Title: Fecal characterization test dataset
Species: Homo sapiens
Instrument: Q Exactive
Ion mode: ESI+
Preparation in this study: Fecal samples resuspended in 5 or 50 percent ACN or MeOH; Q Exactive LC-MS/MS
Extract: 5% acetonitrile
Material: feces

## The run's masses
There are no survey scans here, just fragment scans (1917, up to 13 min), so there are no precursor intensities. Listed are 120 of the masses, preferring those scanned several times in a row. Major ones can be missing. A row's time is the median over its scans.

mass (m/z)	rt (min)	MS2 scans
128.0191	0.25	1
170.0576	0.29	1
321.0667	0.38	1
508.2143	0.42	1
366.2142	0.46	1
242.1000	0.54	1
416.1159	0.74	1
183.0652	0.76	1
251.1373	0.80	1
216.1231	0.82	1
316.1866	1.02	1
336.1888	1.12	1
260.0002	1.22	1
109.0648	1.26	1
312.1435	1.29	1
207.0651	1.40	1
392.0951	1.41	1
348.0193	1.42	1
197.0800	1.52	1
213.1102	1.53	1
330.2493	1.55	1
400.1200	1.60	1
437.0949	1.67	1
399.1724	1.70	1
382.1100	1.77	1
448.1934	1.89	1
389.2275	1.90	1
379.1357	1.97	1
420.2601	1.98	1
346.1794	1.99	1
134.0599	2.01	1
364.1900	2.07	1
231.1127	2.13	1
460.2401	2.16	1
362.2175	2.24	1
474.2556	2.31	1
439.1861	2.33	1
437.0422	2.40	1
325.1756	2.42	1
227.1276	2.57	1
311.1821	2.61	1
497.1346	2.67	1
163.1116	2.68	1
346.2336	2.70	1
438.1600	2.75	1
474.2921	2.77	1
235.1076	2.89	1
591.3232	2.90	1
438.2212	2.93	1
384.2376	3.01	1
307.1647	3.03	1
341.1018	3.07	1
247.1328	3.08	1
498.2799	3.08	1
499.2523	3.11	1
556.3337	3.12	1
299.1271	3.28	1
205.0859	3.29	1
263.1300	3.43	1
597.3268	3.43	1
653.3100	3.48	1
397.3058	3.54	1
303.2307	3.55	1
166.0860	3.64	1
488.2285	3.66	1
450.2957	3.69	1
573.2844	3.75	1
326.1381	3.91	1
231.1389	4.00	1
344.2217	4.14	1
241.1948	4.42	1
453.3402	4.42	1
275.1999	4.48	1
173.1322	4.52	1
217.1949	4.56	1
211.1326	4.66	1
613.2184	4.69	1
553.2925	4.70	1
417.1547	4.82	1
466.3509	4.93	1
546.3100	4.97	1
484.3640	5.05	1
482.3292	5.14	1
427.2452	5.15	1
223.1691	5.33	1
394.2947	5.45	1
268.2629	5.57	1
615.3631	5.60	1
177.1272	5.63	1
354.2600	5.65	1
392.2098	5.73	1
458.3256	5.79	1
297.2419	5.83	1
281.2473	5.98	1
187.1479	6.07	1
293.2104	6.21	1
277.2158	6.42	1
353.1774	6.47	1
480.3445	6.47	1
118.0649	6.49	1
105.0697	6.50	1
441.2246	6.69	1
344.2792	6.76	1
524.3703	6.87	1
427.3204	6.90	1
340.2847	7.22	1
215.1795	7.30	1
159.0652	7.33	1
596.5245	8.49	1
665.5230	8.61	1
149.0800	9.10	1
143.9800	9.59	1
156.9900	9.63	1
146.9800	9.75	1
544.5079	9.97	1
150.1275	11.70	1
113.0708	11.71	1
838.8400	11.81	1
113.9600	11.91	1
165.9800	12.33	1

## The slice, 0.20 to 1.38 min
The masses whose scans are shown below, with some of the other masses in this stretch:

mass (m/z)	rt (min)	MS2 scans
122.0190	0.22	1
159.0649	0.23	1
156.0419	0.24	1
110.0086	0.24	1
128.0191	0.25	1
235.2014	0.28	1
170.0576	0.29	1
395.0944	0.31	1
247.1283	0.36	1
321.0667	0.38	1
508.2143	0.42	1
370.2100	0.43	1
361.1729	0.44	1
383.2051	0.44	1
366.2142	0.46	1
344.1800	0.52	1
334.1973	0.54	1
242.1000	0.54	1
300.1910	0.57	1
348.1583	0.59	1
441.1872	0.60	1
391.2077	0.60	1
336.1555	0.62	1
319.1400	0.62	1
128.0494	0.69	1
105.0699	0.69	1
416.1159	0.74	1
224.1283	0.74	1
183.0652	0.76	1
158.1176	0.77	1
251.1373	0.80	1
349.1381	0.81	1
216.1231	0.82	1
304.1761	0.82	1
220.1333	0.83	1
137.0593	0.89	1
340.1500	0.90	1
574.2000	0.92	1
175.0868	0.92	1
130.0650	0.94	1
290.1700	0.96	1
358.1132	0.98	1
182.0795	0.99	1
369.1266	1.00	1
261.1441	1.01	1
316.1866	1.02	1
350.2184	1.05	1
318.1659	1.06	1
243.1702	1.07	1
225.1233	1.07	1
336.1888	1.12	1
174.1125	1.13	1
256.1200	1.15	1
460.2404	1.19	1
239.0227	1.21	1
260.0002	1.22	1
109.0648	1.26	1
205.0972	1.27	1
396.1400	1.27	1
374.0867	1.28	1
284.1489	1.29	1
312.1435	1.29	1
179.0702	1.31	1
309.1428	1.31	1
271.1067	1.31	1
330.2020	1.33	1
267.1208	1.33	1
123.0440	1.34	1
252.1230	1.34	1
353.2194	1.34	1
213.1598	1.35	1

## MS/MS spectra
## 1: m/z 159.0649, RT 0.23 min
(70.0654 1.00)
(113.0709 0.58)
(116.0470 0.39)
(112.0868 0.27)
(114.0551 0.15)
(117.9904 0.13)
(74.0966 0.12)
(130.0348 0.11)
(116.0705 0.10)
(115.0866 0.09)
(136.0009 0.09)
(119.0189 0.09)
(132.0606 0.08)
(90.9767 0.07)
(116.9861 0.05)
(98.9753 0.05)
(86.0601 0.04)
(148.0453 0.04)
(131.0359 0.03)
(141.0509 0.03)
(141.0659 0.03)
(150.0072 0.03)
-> Likely inorganic or metal-containing ion. A better scan would help confirm this.

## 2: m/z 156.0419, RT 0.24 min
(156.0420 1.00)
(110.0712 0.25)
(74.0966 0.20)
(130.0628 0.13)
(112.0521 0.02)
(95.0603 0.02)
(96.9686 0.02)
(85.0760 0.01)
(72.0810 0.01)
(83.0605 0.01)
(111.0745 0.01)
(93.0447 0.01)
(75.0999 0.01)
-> Unassigned.

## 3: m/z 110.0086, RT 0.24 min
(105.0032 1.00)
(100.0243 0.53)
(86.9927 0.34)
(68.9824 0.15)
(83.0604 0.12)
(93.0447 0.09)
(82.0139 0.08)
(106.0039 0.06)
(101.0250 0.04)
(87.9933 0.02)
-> Probably not a sample metabolite as such: magnesium adduct ion, MgC3H4NO2+.

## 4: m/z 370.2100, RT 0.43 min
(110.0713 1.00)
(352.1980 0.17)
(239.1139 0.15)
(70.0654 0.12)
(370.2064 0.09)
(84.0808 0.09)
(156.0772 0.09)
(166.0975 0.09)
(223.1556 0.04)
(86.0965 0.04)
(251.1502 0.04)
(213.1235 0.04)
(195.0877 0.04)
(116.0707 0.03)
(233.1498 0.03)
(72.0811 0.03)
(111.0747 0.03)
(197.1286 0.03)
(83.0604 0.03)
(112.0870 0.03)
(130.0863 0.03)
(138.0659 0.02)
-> C16H28N5O5+; most likely C16H27N5O5 as [M+H]+. No structure assigned.
Annotated peaks: 70.0654: C4H8N+; 84.0808: C5H10N+; 86.0965: C5H12N+; 110.0713: C5H8N3+; 156.0772: C6H10N3O2+; 166.0975: C8H12N3O+; 213.1235: C10H17N2O3+; 223.1556: C11H19N4O+; 239.1139: C10H15N4O3+; 251.1502: C12H19N4O2+; 352.1980: C16H26N5O4+ (H2O lost); 370.2064: C16H28N5O5+ (precursor)

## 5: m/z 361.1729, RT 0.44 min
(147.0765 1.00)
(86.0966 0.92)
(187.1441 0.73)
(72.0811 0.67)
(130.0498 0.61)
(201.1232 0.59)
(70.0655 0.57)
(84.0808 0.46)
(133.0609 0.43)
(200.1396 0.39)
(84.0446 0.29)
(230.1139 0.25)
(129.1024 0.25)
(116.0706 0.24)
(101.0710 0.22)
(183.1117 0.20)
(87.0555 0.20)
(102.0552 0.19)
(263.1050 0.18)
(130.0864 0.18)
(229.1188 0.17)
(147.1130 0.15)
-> C14H25N4O7+; most likely C14H24N4O7 as [M+H]+. No structure assigned.
Annotated peaks: 70.0655: C4H8N+; 72.0811: C4H10N+; 84.0446: C4H6NO+; 84.0808: C5H10N+; 86.0966: C5H12N+; 87.0555: C3H7N2O+; 101.0710: C4H9N2O+; 102.0552: C4H8NO2+; 116.0706: C5H10NO2+; 129.1024: C6H13N2O+; 130.0498: C5H8NO3+; 130.0864: C6H12NO2+; 133.0609: C4H9N2O3+; 147.0765: C5H11N2O3+; 147.1130: C6H15N2O2+; 187.1441: C9H19N2O2+; 200.1396: C9H18N3O2+; 201.1232: C9H17N2O3+; 229.1188: C10H17N2O4+; 230.1139: C9H16N3O4+
Candidates for C14H24N4O7 [M+H]+, with the chance of each: Glu-Val-Asn, CC(C)C(NC(=O)C(N)CCC(=O)O)C(=O)NC(CC(N)=O)C(=O)O: 0.09; Glu-Asn-Val, CC(C)C(NC(=O)C(CC(N)=O)NC(=O)C(N)CCC(=O)O)C(=O)O: 0.03; other: 0.88

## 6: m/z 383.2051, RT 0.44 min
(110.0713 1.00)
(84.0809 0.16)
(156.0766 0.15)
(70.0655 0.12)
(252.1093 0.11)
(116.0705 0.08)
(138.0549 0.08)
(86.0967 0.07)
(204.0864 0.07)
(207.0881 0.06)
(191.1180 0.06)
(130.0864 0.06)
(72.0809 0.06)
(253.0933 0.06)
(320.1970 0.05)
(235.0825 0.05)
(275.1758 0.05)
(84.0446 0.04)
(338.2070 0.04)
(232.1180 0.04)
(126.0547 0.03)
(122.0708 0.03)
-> [M+H]+ of C16H26N6O5; a weak lead is CC(C)CC(NC(=O)C(CC(N)=O)NC(=O)C(N)Cc1cnc[nH]1)C(=O)O or something close to it.
Annotated peaks: 70.0655: C4H8N+; 72.0809: C4H10N+; 84.0446: C4H6NO+; 84.0809: C5H10N+; 86.0967: C5H12N+; 110.0713: C5H8N3+; 116.0705: C5H10NO2+; 130.0864: C6H12NO2+; 138.0549: C7H8NO2+; 156.0766: C6H10N3O2+; 191.1180: C11H15N2O+; 204.0864: C8H14NO5+; 207.0881: C9H11N4O2+; 232.1180: C10H18NO5+; 235.0825: C10H11N4O3+; 252.1093: C10H14N5O3+; 253.0933: C10H13N4O4+

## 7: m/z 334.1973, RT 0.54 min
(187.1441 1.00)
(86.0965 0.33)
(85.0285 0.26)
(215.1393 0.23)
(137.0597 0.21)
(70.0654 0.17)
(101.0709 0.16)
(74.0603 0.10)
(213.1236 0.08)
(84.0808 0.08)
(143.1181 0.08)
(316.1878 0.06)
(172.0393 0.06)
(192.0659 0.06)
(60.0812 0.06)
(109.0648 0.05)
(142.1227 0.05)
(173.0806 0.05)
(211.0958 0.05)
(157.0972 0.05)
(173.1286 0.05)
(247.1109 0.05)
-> Tentative composition C14H28N3O6+.
Annotated peaks: 60.0812: C3H10N+; 70.0654: C4H8N+; 74.0603: C3H8NO+; 84.0808: C5H10N+; 85.0285: C4H5O2+; 86.0965: C5H12N+; 101.0709: C4H9N2O+; 109.0648: C7H9O+; 137.0597: C8H9O2+; 142.1227: C8H16NO+; 143.1181: C7H15N2O+; 157.0972: C7H13N2O2+; 172.0393: C10H6NO2+; 173.0806: C8H13O4+; 173.1286: C8H17N2O2+; 187.1441: C9H19N2O2+; 211.0958: C11H15O4+; 213.1236: C10H17N2O3+; 215.1393: C10H19N2O3+; 316.1878: C14H26N3O5+ (H2O lost)
Candidates for C14H27N3O6 [M+H]+, with the chance of each: Thr-Ile-Thr, CCC(C)C(NC(=O)C(N)C(C)O)C(=O)NC(C(=O)O)C(C)O: 0.07; Thr-Leu-Thr, CC(C)CC(NC(=O)C(N)C(C)O)C(=O)NC(C(=O)O)C(C)O: 0.04; other: 0.89

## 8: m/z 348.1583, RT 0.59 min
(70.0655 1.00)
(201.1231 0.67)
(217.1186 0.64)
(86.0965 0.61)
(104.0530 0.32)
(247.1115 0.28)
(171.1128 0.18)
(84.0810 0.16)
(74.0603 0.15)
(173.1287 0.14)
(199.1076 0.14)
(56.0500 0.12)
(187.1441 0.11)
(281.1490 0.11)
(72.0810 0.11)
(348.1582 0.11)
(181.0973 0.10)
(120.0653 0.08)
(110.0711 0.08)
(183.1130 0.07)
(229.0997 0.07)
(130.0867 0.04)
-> [M+H]+ of C14H25N3O5S; a weak lead is Met-Pro-Thr, CSCCC(N)C(=O)N1CCCC1C(=O)NC(C(=O)O)C(C)O or something close to it.
Annotated peaks: 56.0500: C3H6N+; 70.0655: C4H8N+; 72.0810: C4H10N+; 74.0603: C3H8NO+; 84.0810: C5H10N+; 86.0965: C5H12N+; 104.0530: C4H10NS+; 110.0711: C5H8N3+; 120.0653: C4H10NO3+; 130.0867: C6H12NO2+; 171.1128: C8H15N2O2+; 173.1287: C8H17N2O2+; 181.0973: C9H13N2O2+; 183.1130: C9H15N2O2+; 187.1441: C9H19N2O2+; 199.1076: C9H15N2O3+; 201.1231: C9H17N2O3+; 217.1186: C9H17N2O4+; 229.0997: C10H17N2O2S+; 247.1115: C10H19N2O3S+; 281.1490: C14H21N2O4+; 348.1582: C14H26N3O5S+ (precursor)
Candidates for C14H25N3O5S [M+H]+, with the chance of each: Met-Pro-Thr, CSCCC(N)C(=O)N1CCCC1C(=O)NC(C(=O)O)C(C)O: 0.41; other: 0.59

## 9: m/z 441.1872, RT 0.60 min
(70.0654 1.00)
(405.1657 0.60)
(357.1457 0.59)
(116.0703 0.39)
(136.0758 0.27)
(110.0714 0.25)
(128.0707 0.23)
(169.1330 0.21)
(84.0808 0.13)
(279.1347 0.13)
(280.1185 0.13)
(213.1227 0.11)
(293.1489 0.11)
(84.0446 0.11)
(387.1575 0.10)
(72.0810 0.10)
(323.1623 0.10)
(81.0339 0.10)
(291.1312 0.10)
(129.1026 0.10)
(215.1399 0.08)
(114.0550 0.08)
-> Tentative formulas, best first: C21H25N6O5+ 0.18; C21H33N2O4S2+ 0.11; C20H29N2O9+ 0.09. Neutral losses: 2 H2O to 405.1657, C6H10O5 to 279.1347. Small ions: 136.0758 C8H10NO+, 129.1026 C6H13N2O+, 128.0707 C6H10NO2+, 116.0703 C5H10NO2+, 114.0550 C5H8NO2+, 110.0714 C5H8N3+, 84.0808 C5H10N+, 84.0446 C4H6NO+, 81.0339 C5H5O+, 72.0810 C4H10N+, 70.0654 C4H8N+. Possible markers: 136.0758 (tyrosine immonium), 110.0714 (histidine immonium), 70.0654 (proline immonium).

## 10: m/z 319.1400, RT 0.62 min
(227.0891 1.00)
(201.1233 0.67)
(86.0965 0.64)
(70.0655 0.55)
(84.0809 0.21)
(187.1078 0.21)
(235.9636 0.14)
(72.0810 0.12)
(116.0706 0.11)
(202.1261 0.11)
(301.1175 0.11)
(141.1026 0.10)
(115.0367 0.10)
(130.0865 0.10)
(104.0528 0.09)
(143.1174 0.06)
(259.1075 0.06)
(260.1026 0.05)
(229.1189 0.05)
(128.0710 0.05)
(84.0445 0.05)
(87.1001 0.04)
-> Tentative formulas, best first: C15H19N4O4+ 0.32. Small ions: 141.1026 C7H13N2O+, 130.0865 C6H12NO2+, 116.0706 C5H10NO2+, 86.0965 C5H12N+, 84.0809 C5H10N+, 72.0810 C4H10N+, 70.0655 C4H8N+. Possible markers: 86.0965 (leucine or isoleucine immonium), 84.0809 (lysine or pipecolate immonium), 70.0655 (proline immonium).

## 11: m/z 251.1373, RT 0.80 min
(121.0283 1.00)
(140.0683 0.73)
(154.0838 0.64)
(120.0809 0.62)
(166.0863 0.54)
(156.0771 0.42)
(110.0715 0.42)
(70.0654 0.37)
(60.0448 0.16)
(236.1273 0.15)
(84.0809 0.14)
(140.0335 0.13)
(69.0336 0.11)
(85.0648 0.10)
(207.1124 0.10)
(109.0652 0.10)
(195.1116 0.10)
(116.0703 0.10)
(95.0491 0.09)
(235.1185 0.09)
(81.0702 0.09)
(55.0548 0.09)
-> C11H20N2NaO3+; most likely C11H20N2O3 as [M+Na]+. No structure assigned. A better scan would help confirm this.
Annotated peaks: 55.0548: C4H7+; 60.0448: C2H6NO+; 69.0336: C4H5O+; 70.0654: C4H8N+; 81.0702: C6H9+; 84.0809: C5H10N+; 85.0648: C5H9O+; 95.0491: C6H7O+; 109.0652: C7H9O+; 116.0703: C5H10NO2+; 120.0809: C8H10N+; 121.0283: C7H5O2+; 140.0335: C6H6NO3+; 140.0683: C5H11NNaO2+; 154.0838: C6H13NNaO2+ (C5H7NO lost); 166.0863: C9H12NO2+
Candidates for C11H20N2O3 [M+Na]+, with the chance of each: Leucylproline, CC(C)CC(N)C(=O)N1CCCC1C(=O)O: 0.08; Pro-ile, CCC(C)C(NC(=O)C1CCCN1)C(=O)O: 0.05; H-Ile-Pro-OH, CCC(C)C(N)C(=O)N1CCCC1C(=O)O: 0.03; other: 0.84

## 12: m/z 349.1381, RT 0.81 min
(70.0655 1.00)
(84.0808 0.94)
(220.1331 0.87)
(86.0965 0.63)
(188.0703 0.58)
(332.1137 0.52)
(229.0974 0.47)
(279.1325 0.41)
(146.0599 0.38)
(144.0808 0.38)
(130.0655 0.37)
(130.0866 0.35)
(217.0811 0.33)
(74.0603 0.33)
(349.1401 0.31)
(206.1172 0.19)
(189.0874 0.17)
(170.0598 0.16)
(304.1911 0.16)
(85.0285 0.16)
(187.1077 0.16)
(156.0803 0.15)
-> C17H21N2O6+; most likely C17H20N2O6 as [M+H]+. No structure assigned.
Annotated peaks: 70.0655: C4H8N+; 74.0603: C3H8NO+; 84.0808: C5H10N+; 85.0285: C4H5O2+; 86.0965: C5H12N+; 130.0655: C9H8N+; 130.0866: C6H12NO2+; 144.0808: C10H10N+; 146.0599: C9H8NO+; 156.0803: C11H10N+; 170.0598: C11H8NO+; 187.1077: C8H15N2O3+; 188.0703: C11H10NO2+; 189.0874: C7H13N2O4+; 206.1172: C12H16NO2+; 217.0811: C8H13N2O5+; 220.1331: C13H18NO2+; 229.0974: C13H13N2O2+; 332.1137: C17H18NO6+ (NH3 lost); 349.1401: C17H21N2O6+ (precursor)

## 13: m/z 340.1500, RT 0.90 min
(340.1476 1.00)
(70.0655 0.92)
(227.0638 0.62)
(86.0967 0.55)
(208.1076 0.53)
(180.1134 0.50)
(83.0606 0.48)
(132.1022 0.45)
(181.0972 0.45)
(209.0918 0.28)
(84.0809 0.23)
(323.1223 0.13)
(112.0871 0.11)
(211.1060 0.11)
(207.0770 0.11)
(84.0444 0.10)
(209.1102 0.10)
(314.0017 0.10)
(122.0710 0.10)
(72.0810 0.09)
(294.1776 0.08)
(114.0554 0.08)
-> Neutral losses: C5H8O4 to 208.1076. Small ions: 132.1022 C6H14NO2+, 122.0710 C6H8N3+, 114.0554 C5H8NO2+, 112.0871 C5H10N3+, 86.0967 C5H12N+, 84.0809 C5H10N+, 84.0444 C4H6NO+, 83.0606 C4H7N2+, 72.0810 C4H10N+, 70.0655 C4H8N+. Possible markers: 86.0967 (leucine or isoleucine immonium), 84.0809 (lysine or pipecolate immonium), 70.0655 (proline immonium).

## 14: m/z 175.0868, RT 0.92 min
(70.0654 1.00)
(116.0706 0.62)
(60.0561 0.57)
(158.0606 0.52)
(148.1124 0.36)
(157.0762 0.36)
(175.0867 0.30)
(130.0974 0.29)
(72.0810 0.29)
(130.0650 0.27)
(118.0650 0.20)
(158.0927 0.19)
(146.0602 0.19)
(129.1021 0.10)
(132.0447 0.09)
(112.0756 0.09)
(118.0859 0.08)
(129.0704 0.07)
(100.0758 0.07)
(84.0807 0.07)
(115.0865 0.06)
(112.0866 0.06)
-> Tentatively 2-amino-1-(1H-indol-3-yl)ethanone, NCC(=O)c1c[nH]c2ccccc12 (C10H10N2O, [M+H]+). A better scan would help confirm this.
Annotated peaks: 70.0654: C4H8N+; 118.0650: C8H8N+ (C2H3NO lost); 130.0650: C9H8N+ (CH3NO lost); 132.0447: C8H6NO+ (C2H5N lost); 146.0602: C9H8NO+ (CH3N lost); 157.0762: C10H9N2+ (H2O lost); 158.0606: C10H8NO+ (NH3 lost); 175.0867: C10H11N2O+ (precursor)
Candidates for C10H10N2O [M+H]+, with the chance of each: 2-amino-1-(1H-indol-3-yl)ethanone, NCC(=O)c1c[nH]c2ccccc12: 0.58; other: 0.42

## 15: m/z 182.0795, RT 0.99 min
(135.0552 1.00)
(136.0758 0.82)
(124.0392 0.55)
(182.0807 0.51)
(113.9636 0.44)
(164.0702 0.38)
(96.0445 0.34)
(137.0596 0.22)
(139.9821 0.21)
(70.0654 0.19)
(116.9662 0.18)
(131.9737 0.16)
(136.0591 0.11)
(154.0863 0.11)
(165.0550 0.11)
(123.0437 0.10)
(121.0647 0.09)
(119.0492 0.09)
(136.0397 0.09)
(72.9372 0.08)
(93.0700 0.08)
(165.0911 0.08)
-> Neutral losses: H2O to 164.0702. Small ions: 154.0863 C8H12NO2+, 136.0758 C8H10NO+, 124.0392 C6H6NO2+, 121.0647 C8H9O+, 96.0445 C5H6NO+, 93.0700 C7H9+, 70.0654 C4H8N+. Possible markers: 136.0758 (tyrosine immonium), 70.0654 (proline immonium).

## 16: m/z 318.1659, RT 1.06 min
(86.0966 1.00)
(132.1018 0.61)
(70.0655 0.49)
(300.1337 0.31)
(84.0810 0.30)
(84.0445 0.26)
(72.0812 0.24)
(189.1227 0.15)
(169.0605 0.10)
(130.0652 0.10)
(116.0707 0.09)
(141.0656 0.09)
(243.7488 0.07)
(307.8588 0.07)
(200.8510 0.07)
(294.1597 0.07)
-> C13H24N3O6+; most likely C13H23N3O6 as [M+H]+. No structure assigned. A better scan would help confirm this.
Annotated peaks: 70.0655: C4H8N+; 72.0812: C4H10N+; 84.0445: C4H6NO+; 84.0810: C5H10N+; 86.0966: C5H12N+; 116.0707: C5H10NO2+; 130.0652: C9H8N+; 132.1018: C6H14NO2+; 141.0656: C6H9N2O2+; 169.0605: C7H9N2O3+; 189.1227: C8H17N2O3+
Candidates for C13H23N3O6 [M+H]+, with the chance of each: Asp-Ala-Leu, CC(C)CC(NC(=O)C(C)NC(=O)C(N)CC(=O)O)C(=O)O: 0.15; Asp-Ala-Ile, CCC(C)C(NC(=O)C(C)NC(=O)C(N)CC(=O)O)C(=O)O: 0.09; other: 0.76

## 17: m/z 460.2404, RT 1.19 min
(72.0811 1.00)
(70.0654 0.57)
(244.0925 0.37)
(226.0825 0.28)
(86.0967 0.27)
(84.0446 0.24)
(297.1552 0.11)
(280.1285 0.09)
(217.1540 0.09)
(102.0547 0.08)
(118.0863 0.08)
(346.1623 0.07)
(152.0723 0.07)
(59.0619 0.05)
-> Tentative composition C19H34N5O8+. The call may need more than this one scan.
Annotated peaks: 70.0654: C4H8N+; 72.0811: C4H10N+; 84.0446: C4H6NO+; 86.0967: C5H12N+; 102.0547: C4H8NO2+; 118.0863: C5H12NO2+; 217.1540: C10H21N2O3+; 226.0825: C9H12N3O4+; 244.0925: C9H14N3O5+; 280.1285: C13H18N3O4+

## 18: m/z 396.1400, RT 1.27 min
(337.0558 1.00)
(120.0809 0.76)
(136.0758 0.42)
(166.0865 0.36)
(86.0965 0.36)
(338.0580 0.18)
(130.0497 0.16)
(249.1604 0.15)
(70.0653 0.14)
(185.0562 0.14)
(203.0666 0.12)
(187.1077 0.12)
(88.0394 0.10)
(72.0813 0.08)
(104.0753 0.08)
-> C17H22N3O8+; most likely C17H21N3O8 as [M+H]+. No structure assigned.
Annotated peaks: 70.0653: C4H8N+; 72.0813: C4H10N+; 86.0965: C5H12N+; 88.0394: C3H6NO2+; 120.0809: C8H10N+; 130.0497: C5H8NO3+; 136.0758: C8H10NO+; 166.0865: C9H12NO2+; 185.0562: C7H9N2O4+; 187.1077: C8H15N2O3+; 203.0666: C7H11N2O5+; 249.1604: C14H21N2O2+
Candidates for C17H21N3O8 [M+H]+, with the chance of each: Asp-Asp-Phe, NC(CC(=O)O)C(=O)NC(CC(=O)O)C(=O)NC(Cc1ccccc1)C(=O)O: 0.44; other: 0.56

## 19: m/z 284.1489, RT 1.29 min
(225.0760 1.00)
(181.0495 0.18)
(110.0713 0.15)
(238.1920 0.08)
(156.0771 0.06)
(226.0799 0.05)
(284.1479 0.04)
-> C14H22NO5+; most likely C14H22NO5 as [M]+. No structure assigned. A better scan would help confirm this.
Annotated peaks: 181.0495: C9H9O4+; 225.0760: C11H13O5+ (C3H9N lost); 284.1479: C14H22NO5+ (precursor)
Candidates for C14H22NO5 [M]+, with the chance of each: COc1cc(C(=O)OCC[N+](C)(C)C)cc(OC)c1O (in silico): 0.17; other: 0.83

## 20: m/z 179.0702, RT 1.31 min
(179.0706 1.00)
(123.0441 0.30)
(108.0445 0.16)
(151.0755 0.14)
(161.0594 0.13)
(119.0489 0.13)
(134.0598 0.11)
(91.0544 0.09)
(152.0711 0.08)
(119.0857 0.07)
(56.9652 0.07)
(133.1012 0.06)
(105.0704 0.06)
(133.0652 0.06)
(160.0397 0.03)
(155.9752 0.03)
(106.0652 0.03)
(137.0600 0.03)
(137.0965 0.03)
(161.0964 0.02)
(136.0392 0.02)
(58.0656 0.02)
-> C10H11O3+; most likely C10H10O3 as [M+H]+. No structure assigned.
Annotated peaks: 91.0544: C7H7+ (C3H4O3 lost); 105.0704: C8H9+ (C2H2O3 lost); 119.0489: C8H7O+ (C2H4O2 lost); 123.0441: C7H7O2+ (C3H4O lost); 133.0652: C9H9O+ (CH2O2 lost); 137.0600: C8H9O2+ (C2H2O lost); 151.0755: C9H11O2+ (CO lost); 161.0594: C10H9O2+ (H2O lost); 179.0706: C10H11O3+ (precursor)
Candidates for C10H10O3 [M+H]+, with the chance of each: 5,6-dihydroxy-2-methyl-2,3-dihydroinden-1-one, CC1Cc2cc(O)c(O)cc2C1=O: 0.13; 3-(3,4-dihydroxyphenyl)-2-methylprop-2-enal, CC(C=O)=Cc1ccc(O)c(O)c1: 0.04; 6,7-dihydroxy-3,4-dihydro-2H-naphthalen-1-one, O=C1CCCc2cc(O)c(O)cc21: 0.03; other: 0.80

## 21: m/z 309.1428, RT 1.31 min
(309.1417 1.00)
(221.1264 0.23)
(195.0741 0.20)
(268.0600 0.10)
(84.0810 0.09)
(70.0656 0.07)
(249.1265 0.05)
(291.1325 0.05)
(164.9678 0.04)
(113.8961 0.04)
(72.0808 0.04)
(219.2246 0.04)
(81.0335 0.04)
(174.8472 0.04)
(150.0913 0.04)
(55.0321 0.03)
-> Neutral losses: H2O to 291.1325. Small ions: 150.0913 C9H12NO+, 84.0810 C5H10N+, 81.0335 C5H5O+, 72.0808 C4H10N+, 70.0656 C4H8N+. Possible markers: 84.0810 (lysine or pipecolate immonium), 70.0656 (proline immonium).

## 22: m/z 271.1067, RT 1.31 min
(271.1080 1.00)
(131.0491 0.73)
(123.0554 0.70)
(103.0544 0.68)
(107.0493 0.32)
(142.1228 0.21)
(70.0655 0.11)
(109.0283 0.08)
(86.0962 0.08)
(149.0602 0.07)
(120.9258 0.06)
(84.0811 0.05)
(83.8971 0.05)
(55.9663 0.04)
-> Tentative formulas, best first: C15H15N2O3+ 0.71; C10H16ClN6O+ 0.14. If right, neutral C15H14N2O3, [M+H]+. Assuming C15H15N2O3+: peaks explained: 149.0602 C9H9O2+, 131.0491 C9H7O+, 123.0554 C6H7N2O+, 109.0283 C6H5O2+, 107.0493 C7H7O+, 103.0544 C8H7+, 84.0811 C5H10N+, 70.0655 C4H8N+.

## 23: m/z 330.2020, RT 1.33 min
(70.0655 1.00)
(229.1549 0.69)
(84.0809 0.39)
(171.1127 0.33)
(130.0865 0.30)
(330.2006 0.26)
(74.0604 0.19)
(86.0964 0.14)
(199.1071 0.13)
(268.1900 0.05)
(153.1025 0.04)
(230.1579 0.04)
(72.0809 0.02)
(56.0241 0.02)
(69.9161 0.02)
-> C15H28N3O5+; most likely C15H27N3O5 as [M+H]+. No structure assigned.
Annotated peaks: 70.0655: C4H8N+; 74.0604: C3H8NO+; 84.0809: C5H10N+; 86.0964: C5H12N+; 130.0865: C6H12NO2+; 153.1025: C8H13N2O+; 171.1127: C8H15N2O2+; 199.1071: C9H15N2O3+; 229.1549: C11H21N2O3+; 330.2006: C15H28N3O5+ (precursor)
Candidates for C15H27N3O5 [M+H]+, with the chance of each: Thr-Pro-Ile, CCC(C)C(NC(=O)C1CCCN1C(=O)C(N)C(C)O)C(=O)O: 0.27; Thr-Pro-Leu, CC(C)CC(NC(=O)C1CCCN1C(=O)C(N)C(C)O)C(=O)O: 0.15; other: 0.58

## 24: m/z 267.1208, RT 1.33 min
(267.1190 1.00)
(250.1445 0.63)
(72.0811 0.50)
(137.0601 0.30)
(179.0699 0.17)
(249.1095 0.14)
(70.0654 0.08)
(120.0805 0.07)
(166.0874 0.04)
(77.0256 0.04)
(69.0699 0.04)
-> Neutral losses: H2O to 249.1095. Small ions: 120.0805 C8H10N+, 72.0811 C4H10N+, 70.0654 C4H8N+, 69.0699 C5H9+.

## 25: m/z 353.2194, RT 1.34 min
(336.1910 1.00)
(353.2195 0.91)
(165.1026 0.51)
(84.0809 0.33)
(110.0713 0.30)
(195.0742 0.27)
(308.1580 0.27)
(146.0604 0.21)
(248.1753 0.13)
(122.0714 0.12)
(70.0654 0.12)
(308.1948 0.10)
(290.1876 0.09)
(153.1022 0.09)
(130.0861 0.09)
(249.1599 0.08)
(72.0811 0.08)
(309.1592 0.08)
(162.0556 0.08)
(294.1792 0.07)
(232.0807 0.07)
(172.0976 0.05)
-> Tentative formulas, best first: C17H29N4O4+ 0.73. Assuming C17H29N4O4+: fragment formulas: 336.1910 C17H26N3O4+, 249.1599 C14H21N2O2+, 248.1753 C14H22N3O+, 172.0976 C8H14NO3+, 165.1026 C9H13N2O+, 162.0556 C9H8NO2+, 153.1022 C8H13N2O+, 146.0604 C9H8NO+, 130.0861 C6H12NO2+, 122.0714 C6H8N3+, 110.0713 C5H8N3+, 84.0809 C5H10N+, 72.0811 C4H10N+, 70.0654 C4H8N+.

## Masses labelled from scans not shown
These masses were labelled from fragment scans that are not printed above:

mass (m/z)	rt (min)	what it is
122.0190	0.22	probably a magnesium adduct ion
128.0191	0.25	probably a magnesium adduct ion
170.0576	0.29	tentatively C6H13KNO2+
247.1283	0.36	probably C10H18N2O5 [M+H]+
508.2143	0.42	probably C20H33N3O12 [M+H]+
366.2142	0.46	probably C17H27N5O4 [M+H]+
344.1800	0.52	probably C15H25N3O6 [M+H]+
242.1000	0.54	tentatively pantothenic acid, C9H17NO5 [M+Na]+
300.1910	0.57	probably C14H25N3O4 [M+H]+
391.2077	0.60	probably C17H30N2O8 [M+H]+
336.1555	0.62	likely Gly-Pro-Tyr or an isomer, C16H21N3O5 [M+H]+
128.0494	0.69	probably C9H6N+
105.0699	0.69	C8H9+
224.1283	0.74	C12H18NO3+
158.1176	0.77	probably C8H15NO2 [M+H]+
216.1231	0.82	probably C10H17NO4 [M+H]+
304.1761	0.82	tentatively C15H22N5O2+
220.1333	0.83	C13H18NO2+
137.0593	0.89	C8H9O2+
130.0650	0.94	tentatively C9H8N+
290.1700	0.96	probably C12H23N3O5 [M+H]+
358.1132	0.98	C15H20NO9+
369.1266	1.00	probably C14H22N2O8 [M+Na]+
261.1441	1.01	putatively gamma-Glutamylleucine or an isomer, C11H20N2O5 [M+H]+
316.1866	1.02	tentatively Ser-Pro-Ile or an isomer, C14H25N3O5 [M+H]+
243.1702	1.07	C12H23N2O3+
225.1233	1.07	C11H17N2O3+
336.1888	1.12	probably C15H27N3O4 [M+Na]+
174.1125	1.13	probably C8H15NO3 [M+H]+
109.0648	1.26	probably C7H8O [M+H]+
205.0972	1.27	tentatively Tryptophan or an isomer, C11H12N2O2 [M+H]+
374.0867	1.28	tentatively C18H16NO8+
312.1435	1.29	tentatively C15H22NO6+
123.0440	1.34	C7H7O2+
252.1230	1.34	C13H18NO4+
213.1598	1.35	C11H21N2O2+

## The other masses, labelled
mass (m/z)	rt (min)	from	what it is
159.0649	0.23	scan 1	probably an inorganic or metal-containing ion
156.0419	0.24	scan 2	not assigned
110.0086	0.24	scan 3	probably a magnesium adduct ion
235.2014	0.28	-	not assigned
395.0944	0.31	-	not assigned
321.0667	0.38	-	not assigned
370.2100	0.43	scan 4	probably C16H27N5O5 [M+H]+
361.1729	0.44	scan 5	probably C14H24N4O7 [M+H]+
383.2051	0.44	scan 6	tentatively CC(C)CC(NC(=O)C(CC(N)=O)NC(=O)C(N)Cc1cnc[nH]1)C(=O)O or an isomer, C16H26N6O5 [M+H]+
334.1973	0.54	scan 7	tentatively C14H28N3O6+
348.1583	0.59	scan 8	tentatively Met-Pro-Thr or an isomer, C14H25N3O5S [M+H]+
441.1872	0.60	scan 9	not assigned
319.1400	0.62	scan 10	not assigned
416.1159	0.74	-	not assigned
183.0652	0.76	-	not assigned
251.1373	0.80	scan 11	probably C11H20N2O3 [M+Na]+
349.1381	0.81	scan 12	probably C17H20N2O6 [M+H]+
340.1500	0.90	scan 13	not assigned
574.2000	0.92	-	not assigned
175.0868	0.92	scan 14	tentatively 2-amino-1-(1H-indol-3-yl)ethanone, C10H10N2O [M+H]+
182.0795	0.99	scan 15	not assigned
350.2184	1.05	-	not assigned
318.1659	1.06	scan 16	probably C13H23N3O6 [M+H]+
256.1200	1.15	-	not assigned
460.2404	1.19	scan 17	tentatively C19H34N5O8+
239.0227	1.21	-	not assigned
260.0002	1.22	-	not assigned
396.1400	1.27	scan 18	probably C17H21N3O8 [M+H]+
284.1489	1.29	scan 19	probably C14H22NO5 [M]+
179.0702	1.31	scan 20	probably C10H10O3 [M+H]+
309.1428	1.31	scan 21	not assigned
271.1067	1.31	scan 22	not assigned
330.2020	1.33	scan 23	probably C15H27N3O5 [M+H]+
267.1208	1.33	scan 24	not assigned
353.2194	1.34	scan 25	not assigned